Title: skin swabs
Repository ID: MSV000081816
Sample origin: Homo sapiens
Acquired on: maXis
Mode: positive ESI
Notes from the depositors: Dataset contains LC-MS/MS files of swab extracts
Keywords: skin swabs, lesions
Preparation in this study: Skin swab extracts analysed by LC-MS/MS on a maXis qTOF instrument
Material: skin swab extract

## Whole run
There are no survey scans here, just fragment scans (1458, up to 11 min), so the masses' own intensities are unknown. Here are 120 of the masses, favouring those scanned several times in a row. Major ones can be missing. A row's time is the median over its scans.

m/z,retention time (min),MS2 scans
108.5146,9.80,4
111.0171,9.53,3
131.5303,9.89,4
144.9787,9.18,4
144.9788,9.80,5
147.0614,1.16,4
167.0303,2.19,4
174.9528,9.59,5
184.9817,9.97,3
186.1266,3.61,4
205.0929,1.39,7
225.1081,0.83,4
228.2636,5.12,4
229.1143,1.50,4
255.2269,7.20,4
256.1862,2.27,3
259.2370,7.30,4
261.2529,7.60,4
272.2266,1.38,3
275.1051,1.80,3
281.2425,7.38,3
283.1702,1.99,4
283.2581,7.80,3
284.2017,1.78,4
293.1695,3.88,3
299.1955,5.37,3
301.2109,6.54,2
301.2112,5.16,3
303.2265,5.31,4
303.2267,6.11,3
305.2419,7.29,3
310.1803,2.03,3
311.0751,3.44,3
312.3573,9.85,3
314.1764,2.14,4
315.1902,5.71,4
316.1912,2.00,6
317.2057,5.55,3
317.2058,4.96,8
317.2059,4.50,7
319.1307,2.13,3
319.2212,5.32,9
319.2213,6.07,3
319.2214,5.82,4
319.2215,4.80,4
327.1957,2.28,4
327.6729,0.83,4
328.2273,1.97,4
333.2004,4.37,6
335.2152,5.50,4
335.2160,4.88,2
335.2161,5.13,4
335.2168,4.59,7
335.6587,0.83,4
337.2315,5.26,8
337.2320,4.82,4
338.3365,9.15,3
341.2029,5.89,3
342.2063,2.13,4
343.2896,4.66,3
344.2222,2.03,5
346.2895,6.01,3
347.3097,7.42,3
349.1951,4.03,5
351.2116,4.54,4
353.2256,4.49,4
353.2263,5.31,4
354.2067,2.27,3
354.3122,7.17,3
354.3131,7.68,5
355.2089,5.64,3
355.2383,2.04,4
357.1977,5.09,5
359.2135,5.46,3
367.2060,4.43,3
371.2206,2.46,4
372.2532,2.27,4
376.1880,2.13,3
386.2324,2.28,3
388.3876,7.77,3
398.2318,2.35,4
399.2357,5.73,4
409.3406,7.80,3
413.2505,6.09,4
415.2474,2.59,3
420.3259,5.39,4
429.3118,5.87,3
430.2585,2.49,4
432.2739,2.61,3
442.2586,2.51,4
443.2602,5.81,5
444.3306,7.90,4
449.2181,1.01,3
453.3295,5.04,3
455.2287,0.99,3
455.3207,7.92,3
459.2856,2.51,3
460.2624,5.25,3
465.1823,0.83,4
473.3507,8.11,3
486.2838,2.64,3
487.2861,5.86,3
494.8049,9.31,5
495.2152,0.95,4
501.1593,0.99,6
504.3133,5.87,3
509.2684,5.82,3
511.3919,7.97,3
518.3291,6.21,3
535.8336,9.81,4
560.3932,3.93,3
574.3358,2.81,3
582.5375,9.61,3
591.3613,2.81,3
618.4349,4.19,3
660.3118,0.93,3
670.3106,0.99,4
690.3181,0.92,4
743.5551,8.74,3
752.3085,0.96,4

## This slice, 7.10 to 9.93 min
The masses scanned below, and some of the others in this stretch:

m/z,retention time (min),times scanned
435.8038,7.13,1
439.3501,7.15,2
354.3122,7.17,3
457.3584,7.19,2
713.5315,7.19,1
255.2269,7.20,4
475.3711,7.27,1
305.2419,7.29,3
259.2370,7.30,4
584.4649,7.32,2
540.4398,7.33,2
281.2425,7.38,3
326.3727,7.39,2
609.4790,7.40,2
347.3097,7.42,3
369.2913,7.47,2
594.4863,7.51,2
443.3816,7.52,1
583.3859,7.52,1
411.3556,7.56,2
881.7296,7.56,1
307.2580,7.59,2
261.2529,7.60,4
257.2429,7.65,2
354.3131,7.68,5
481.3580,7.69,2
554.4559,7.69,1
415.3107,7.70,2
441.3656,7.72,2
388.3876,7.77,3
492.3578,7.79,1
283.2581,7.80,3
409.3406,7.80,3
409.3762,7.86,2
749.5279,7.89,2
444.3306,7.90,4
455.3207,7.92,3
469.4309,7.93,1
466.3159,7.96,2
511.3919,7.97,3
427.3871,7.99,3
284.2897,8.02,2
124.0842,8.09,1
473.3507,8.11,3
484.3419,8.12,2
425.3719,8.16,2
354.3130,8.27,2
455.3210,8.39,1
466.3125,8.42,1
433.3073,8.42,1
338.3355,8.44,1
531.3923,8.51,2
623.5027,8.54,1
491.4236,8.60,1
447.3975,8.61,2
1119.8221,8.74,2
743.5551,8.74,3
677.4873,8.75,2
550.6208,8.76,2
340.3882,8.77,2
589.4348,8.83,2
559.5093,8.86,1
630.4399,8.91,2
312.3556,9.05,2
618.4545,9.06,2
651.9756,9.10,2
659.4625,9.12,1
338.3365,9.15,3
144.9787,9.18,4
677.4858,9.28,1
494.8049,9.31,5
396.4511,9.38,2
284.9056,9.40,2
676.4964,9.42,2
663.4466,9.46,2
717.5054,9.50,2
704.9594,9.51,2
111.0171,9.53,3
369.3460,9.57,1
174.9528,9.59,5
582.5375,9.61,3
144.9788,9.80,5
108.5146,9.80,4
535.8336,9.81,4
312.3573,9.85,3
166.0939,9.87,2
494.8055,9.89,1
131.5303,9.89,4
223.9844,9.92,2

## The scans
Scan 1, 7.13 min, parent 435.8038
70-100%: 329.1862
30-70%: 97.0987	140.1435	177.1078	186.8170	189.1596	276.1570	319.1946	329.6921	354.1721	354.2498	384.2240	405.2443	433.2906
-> Fragments with one fitting formula: 140.1435 C9H18N+.

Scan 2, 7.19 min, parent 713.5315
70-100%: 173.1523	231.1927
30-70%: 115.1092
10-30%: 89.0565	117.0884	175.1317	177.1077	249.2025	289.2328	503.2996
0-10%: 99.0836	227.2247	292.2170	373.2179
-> C37H77O12+; most likely C37H76O12 as [M+H]+. No structure assigned. Confidence 0.73. Likely class: Organooxygen compounds. This scan alone may not settle the call.
Chance of each structure for C37H76O12 [M+H]+: 16% CCCCOCC(C)OCC(C)OCC(C)OCC(C)OCC(C)OCC(C)OCC(C)OCC(C)OCC(C)OCC(C)OCC(C)O; 11% CCCCOC(C)COC(C)COC(C)COC(C)COC(C)COC(C)COC(C)COC(C)COC(C)COC(C)COC(C)CO; 73% other
Peak assignments: 503.2996 C22H47O12+; 231.1927 C13H27O3+; 175.1317 C9H19O3+; 173.1523 C10H21O2+

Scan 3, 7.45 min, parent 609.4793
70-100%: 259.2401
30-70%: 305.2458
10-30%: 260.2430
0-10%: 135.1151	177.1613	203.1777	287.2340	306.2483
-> Ion formula C40H65O4+; adduct and structure open. Confidence 0.95.
Peak assignments: 305.2458 C20H33O2+; 287.2340 C20H31O+; 259.2401 C19H31+

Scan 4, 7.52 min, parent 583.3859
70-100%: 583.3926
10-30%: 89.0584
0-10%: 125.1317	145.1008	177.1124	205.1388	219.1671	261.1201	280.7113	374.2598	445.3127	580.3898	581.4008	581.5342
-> Fragments with one fitting formula: 125.1317 C9H17+, 89.0584 C4H9O2+. Possible markers: 89.0584 (polyethylene glycol unit).

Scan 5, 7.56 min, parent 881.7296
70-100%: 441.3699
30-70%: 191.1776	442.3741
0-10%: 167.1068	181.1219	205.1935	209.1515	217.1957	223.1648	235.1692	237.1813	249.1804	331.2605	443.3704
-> Best ion formula, uncertain: C60H97O4+. Confidence 0.88.
Peak assignments: 443.3704 C33H47+; 441.3699 C30H49O2+; 217.1957 C16H25+; 205.1935 C15H25+; 191.1776 C14H23+; 167.1068 C10H15O2+

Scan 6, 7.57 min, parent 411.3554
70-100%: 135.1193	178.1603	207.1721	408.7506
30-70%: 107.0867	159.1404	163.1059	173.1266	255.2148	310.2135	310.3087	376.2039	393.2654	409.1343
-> Fragments with one fitting formula: 163.1059 C6H15N2O3+, 107.0867 C8H11+.

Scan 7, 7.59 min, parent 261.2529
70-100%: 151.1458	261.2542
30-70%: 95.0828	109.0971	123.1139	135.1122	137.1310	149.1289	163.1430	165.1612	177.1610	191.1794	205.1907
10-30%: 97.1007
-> Precursor loses C4H8 to 205.1907. Fragments with one fitting formula: 97.1007 C7H13+.

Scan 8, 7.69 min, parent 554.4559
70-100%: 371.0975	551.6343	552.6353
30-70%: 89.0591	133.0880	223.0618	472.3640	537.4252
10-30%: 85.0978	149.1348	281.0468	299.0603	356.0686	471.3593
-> Precursor loses NH3 to 537.4252. Fragments with one fitting formula: 89.0591 C4H9O2+. Possible markers: 89.0591 (polyethylene glycol unit).

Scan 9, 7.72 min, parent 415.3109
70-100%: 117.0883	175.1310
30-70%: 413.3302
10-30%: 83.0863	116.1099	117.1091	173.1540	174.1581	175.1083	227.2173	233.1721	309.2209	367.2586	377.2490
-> Fragments with one fitting formula: 174.1581 C8H20N3O+, 83.0863 C6H11+.

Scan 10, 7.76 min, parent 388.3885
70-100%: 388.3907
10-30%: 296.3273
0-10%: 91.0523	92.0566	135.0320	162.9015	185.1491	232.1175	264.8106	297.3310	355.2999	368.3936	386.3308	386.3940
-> [M]+ of C27H50N; probably N-Benzyldimethylstearyl ammonium, CCCCCCCCCCCCCCCCCC[N+](C)(C)Cc1ccccc1 or a near isomer. Confidence 0.88. Likely class: Benzene and substituted derivatives. This scan alone may not settle the call.
Chance of each structure for C27H50N [M]+: 35% N-Benzyldimethylstearyl ammonium, CCCCCCCCCCCCCCCCCC[N+](C)(C)Cc1ccccc1; 3% benzyl-methyl-octyl-undecylazanium, CCCCCCCCCCC[N+](C)(CCCCCCCC)Cc1ccccc1; 62% other
Peak assignments: 388.3907 C27H50N+ precursor; 296.3273 C20H42N+ (loss of C7H8); 91.0523 C7H7+

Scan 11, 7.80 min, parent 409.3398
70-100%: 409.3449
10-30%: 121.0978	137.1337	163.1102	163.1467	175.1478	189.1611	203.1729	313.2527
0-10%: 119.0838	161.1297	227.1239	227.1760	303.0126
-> Fragments with one fitting formula: 137.1337 C10H17+. Candidate ion formulas, none certain: C24H45N2O3+, score 0.25.

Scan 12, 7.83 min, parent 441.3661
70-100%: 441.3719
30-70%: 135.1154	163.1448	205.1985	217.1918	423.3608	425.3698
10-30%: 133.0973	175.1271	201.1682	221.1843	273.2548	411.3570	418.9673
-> Precursor loses CH2O to 411.3570. Candidate ion formulas, none certain: C25H49N2O4+, score 0.18.

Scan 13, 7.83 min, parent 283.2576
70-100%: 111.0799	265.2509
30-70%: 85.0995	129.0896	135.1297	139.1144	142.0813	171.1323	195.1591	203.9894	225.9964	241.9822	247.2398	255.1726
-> No confident match or formula.

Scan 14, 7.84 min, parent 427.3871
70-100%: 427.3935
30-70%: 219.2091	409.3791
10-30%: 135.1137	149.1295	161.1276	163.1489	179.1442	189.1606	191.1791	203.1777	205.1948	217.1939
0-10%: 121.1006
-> Best formula C25H50N2O3 as [M+H]+; not identified further.
Peak assignments: 427.3935 C25H51N2O3+ precursor; 409.3791 C25H49N2O2+ (loss of H2O); 219.2091 C16H27+; 217.1939 C16H25+; 205.1948 C15H25+; 203.1777 C15H23+; 191.1791 C14H23+; 189.1606 C9H21N2O2+; 179.1442 C12H19O+; 163.1489 C12H19+; 161.1276 C7H17N2O2+; 149.1295 C6H17N2O2+; 135.1137 C5H15N2O2+; 121.1006 C9H13+

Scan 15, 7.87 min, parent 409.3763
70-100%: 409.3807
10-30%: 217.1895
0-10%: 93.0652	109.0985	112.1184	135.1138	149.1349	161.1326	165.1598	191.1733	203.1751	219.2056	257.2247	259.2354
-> Candidate ion formulas, none certain: C25H49N2O2+, score 0.14.

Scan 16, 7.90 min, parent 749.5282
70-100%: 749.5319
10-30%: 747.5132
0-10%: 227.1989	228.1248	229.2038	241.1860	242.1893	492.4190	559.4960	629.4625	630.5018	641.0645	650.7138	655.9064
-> Best ion formula, uncertain: C38H78NaO12+. Another ion of the same compound would help confirm this.

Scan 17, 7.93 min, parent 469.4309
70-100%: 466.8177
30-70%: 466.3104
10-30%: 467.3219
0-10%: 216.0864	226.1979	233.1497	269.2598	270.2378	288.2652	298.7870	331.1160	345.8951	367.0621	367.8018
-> Best ion formula, uncertain: C28H57N2O3+. This scan alone may not settle the call. Some main peaks are unassigned, so the spectrum may be mixed.

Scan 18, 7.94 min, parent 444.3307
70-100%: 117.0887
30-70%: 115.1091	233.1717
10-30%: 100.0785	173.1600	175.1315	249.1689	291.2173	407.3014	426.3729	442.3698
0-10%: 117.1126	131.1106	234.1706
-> Fragments with one fitting formula: 117.1126 C4H13N4+.

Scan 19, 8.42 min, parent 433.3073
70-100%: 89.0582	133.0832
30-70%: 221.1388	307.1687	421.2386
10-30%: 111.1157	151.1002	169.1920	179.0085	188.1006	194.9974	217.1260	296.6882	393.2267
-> Fragments with one fitting formula: 111.1157 C8H15+, 89.0582 C4H9O2+. Possible markers: 89.0582 (polyethylene glycol unit).

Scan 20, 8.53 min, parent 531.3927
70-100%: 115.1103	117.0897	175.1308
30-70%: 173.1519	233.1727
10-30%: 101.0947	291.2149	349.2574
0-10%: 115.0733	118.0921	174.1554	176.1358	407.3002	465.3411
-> Candidate ion formulas, none certain: C29H55O8+, score 0.18.

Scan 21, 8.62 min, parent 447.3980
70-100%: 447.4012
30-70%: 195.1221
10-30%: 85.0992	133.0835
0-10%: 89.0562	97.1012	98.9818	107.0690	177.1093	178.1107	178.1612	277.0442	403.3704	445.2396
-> Fragments with one fitting formula: 107.0690 C4H11O3+, 97.1012 C7H13+, 85.0992 C6H13+.

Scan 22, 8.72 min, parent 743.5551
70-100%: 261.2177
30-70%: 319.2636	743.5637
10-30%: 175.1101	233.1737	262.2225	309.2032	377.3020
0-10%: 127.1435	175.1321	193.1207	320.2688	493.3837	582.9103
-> Best ion formula, uncertain: C42H80O8P+. Another ion of the same compound would help confirm this.

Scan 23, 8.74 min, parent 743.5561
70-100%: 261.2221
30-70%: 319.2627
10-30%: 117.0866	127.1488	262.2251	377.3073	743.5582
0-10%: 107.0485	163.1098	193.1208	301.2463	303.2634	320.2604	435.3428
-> Best ion formula, uncertain: C42H80O8P+. Another ion of the same compound would help confirm this. Confidence 0.65.
Peak assignments: 743.5582 C42H80O8P+ precursor; 377.3073 C24H41O3+; 319.2627 C21H35O2+; 261.2221 C18H29O+; 193.1208 C12H17O2+; 163.1098 C11H15O+; 127.1488 C9H19+; 107.0485 C7H7O+

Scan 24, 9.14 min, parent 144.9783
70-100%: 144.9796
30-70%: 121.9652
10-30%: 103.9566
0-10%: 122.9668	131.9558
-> Likely inorganic or metal-containing ion. Confidence 0.80.

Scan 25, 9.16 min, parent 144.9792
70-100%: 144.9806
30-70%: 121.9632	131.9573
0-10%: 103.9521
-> Likely inorganic or metal-containing ion. Confidence 0.80.

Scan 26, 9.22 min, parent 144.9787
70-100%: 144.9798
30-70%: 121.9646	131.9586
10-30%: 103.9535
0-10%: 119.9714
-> Likely inorganic or metal-containing ion. Confidence 0.80.

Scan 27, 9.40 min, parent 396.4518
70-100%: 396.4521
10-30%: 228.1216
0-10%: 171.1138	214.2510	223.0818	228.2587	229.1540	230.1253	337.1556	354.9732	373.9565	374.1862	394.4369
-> Best ion formula, uncertain: C27H58N+. This scan alone may not settle the call.

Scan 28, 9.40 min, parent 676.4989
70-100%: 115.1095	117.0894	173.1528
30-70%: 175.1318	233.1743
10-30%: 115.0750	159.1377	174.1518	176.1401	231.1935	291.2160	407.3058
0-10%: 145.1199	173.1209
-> Unknown.

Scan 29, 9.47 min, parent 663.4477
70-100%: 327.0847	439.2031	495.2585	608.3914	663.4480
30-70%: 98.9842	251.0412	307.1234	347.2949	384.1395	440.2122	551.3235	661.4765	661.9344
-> Ion formula C42H64O4P+; adduct and structure open. This scan alone may not settle the call.

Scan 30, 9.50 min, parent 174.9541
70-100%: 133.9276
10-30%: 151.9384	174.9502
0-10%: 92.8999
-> Likely inorganic or metal-containing ion. Confidence 0.80.

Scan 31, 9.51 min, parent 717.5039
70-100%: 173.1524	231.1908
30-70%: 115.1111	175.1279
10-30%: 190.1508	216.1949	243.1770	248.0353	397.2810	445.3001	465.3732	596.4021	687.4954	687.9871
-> Precursor loses CH2O to 687.4954.

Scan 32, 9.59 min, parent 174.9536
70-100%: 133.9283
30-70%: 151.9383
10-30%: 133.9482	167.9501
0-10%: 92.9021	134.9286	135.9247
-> Likely inorganic or metal-containing ion. Confidence 0.80.

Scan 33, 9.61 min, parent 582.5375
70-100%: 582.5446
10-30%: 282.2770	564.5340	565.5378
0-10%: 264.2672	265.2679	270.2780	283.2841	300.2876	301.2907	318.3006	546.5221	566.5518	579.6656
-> C36H72NO4+; most likely C36H71NO4 as [M+H]+. No structure assigned. This scan alone may not settle the call. Confidence 0.76.
Peak assignments: 582.5446 C36H72NO4+ precursor; 564.5340 C36H70NO3+ (loss of H2O); 546.5221 C36H68NO2+ (loss of 2 H2O); 318.3006 C18H40NO3+; 300.2876 C18H38NO2+; 282.2770 C18H36NO+; 270.2780 C17H36NO+; 264.2672 C18H34N+

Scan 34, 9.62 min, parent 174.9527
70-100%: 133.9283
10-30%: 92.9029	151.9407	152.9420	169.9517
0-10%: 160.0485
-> Likely inorganic or metal-containing ion. Confidence 0.80.

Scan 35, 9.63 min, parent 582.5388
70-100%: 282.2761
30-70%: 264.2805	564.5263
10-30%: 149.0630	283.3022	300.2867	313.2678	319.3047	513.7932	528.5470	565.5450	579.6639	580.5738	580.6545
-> Ion formula C36H72NO4+; adduct and structure open. This scan alone may not settle the call.

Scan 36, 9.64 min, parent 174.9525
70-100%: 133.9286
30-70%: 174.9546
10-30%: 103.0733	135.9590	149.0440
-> Likely inorganic or metal-containing ion. This scan alone may not settle the call. Confidence 0.78.

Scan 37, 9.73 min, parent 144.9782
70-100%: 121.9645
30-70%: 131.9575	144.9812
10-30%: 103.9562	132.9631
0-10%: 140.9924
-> Likely inorganic or metal-containing ion. This scan alone may not settle the call. Confidence 0.78.

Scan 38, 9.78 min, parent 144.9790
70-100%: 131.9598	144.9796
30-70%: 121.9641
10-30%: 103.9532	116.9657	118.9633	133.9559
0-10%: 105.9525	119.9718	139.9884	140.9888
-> Likely inorganic or metal-containing ion. Confidence 0.80.

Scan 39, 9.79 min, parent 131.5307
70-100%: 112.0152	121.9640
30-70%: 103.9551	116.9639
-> Likely inorganic or metal-containing ion. This scan alone may not settle the call. Confidence 0.68.

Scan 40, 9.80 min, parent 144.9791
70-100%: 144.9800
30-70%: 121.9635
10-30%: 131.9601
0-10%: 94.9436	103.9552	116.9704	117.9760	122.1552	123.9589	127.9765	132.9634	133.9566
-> Likely inorganic or metal-containing ion. Confidence 0.80.

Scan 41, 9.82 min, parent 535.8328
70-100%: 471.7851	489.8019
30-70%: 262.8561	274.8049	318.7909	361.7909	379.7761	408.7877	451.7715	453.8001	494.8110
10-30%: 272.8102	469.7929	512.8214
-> No annotation.

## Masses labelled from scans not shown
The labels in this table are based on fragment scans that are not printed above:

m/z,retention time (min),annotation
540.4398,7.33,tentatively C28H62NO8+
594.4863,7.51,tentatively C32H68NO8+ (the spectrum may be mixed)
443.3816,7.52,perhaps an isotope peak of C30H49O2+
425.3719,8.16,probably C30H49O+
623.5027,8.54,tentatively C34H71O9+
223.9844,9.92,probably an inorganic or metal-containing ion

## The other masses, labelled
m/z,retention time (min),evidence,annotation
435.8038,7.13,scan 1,not assigned
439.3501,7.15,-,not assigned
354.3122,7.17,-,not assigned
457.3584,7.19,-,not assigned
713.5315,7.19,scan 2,probably C37H76O12 [M+H]+
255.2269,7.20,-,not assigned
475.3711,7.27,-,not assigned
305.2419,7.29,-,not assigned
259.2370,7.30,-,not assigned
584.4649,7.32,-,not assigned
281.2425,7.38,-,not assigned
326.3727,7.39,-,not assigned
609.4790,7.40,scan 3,C40H65O4+
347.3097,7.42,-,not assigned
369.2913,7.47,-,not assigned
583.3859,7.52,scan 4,not assigned
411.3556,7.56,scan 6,not assigned
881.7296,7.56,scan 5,tentatively C60H97O4+
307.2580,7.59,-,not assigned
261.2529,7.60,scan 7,not assigned
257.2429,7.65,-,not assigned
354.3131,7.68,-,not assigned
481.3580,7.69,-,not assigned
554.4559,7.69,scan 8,not assigned
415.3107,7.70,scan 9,not assigned
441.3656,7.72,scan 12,not assigned
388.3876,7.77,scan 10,"likely N-Benzyldimethylstearyl ammonium or an isomer, C27H50N [M]+, usually a lab contaminant"
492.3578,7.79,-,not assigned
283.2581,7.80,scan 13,not assigned
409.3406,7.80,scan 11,not assigned
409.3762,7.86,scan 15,not assigned
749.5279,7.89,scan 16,tentatively C38H78NaO12+
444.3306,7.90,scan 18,not assigned
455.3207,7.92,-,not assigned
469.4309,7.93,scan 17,tentatively C28H57N2O3+ (the spectrum may be mixed)
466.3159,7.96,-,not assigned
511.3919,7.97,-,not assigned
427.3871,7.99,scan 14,probably C25H50N2O3 [M+H]+
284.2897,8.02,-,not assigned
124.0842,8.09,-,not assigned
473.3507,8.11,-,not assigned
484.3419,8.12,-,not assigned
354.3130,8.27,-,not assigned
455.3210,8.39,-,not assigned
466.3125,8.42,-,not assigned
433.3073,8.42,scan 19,not assigned
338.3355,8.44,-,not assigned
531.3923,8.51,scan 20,not assigned
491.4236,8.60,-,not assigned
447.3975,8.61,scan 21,not assigned
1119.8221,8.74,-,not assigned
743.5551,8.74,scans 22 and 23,tentatively C42H80O8P+
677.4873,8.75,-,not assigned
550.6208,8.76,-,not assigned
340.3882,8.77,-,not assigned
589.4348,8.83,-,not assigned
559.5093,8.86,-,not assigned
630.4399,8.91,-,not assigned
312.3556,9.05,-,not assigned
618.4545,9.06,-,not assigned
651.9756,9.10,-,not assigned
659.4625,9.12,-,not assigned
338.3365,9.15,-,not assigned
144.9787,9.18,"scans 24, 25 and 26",probably an inorganic or metal-containing ion
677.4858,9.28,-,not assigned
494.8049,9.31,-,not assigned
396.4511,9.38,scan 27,tentatively C27H58N+
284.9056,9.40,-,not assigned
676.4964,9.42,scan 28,not assigned
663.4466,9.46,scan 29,probably C42H64O4P+
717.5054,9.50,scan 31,not assigned
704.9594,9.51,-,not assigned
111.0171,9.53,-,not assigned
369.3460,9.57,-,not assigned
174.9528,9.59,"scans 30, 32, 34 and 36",probably an inorganic or metal-containing ion
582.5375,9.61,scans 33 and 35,probably C36H71NO4 [M+H]+
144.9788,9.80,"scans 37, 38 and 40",probably an inorganic or metal-containing ion
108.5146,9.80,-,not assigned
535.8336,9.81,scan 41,not assigned
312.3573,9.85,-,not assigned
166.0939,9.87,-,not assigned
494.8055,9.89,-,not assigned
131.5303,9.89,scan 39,probably an inorganic or metal-containing ion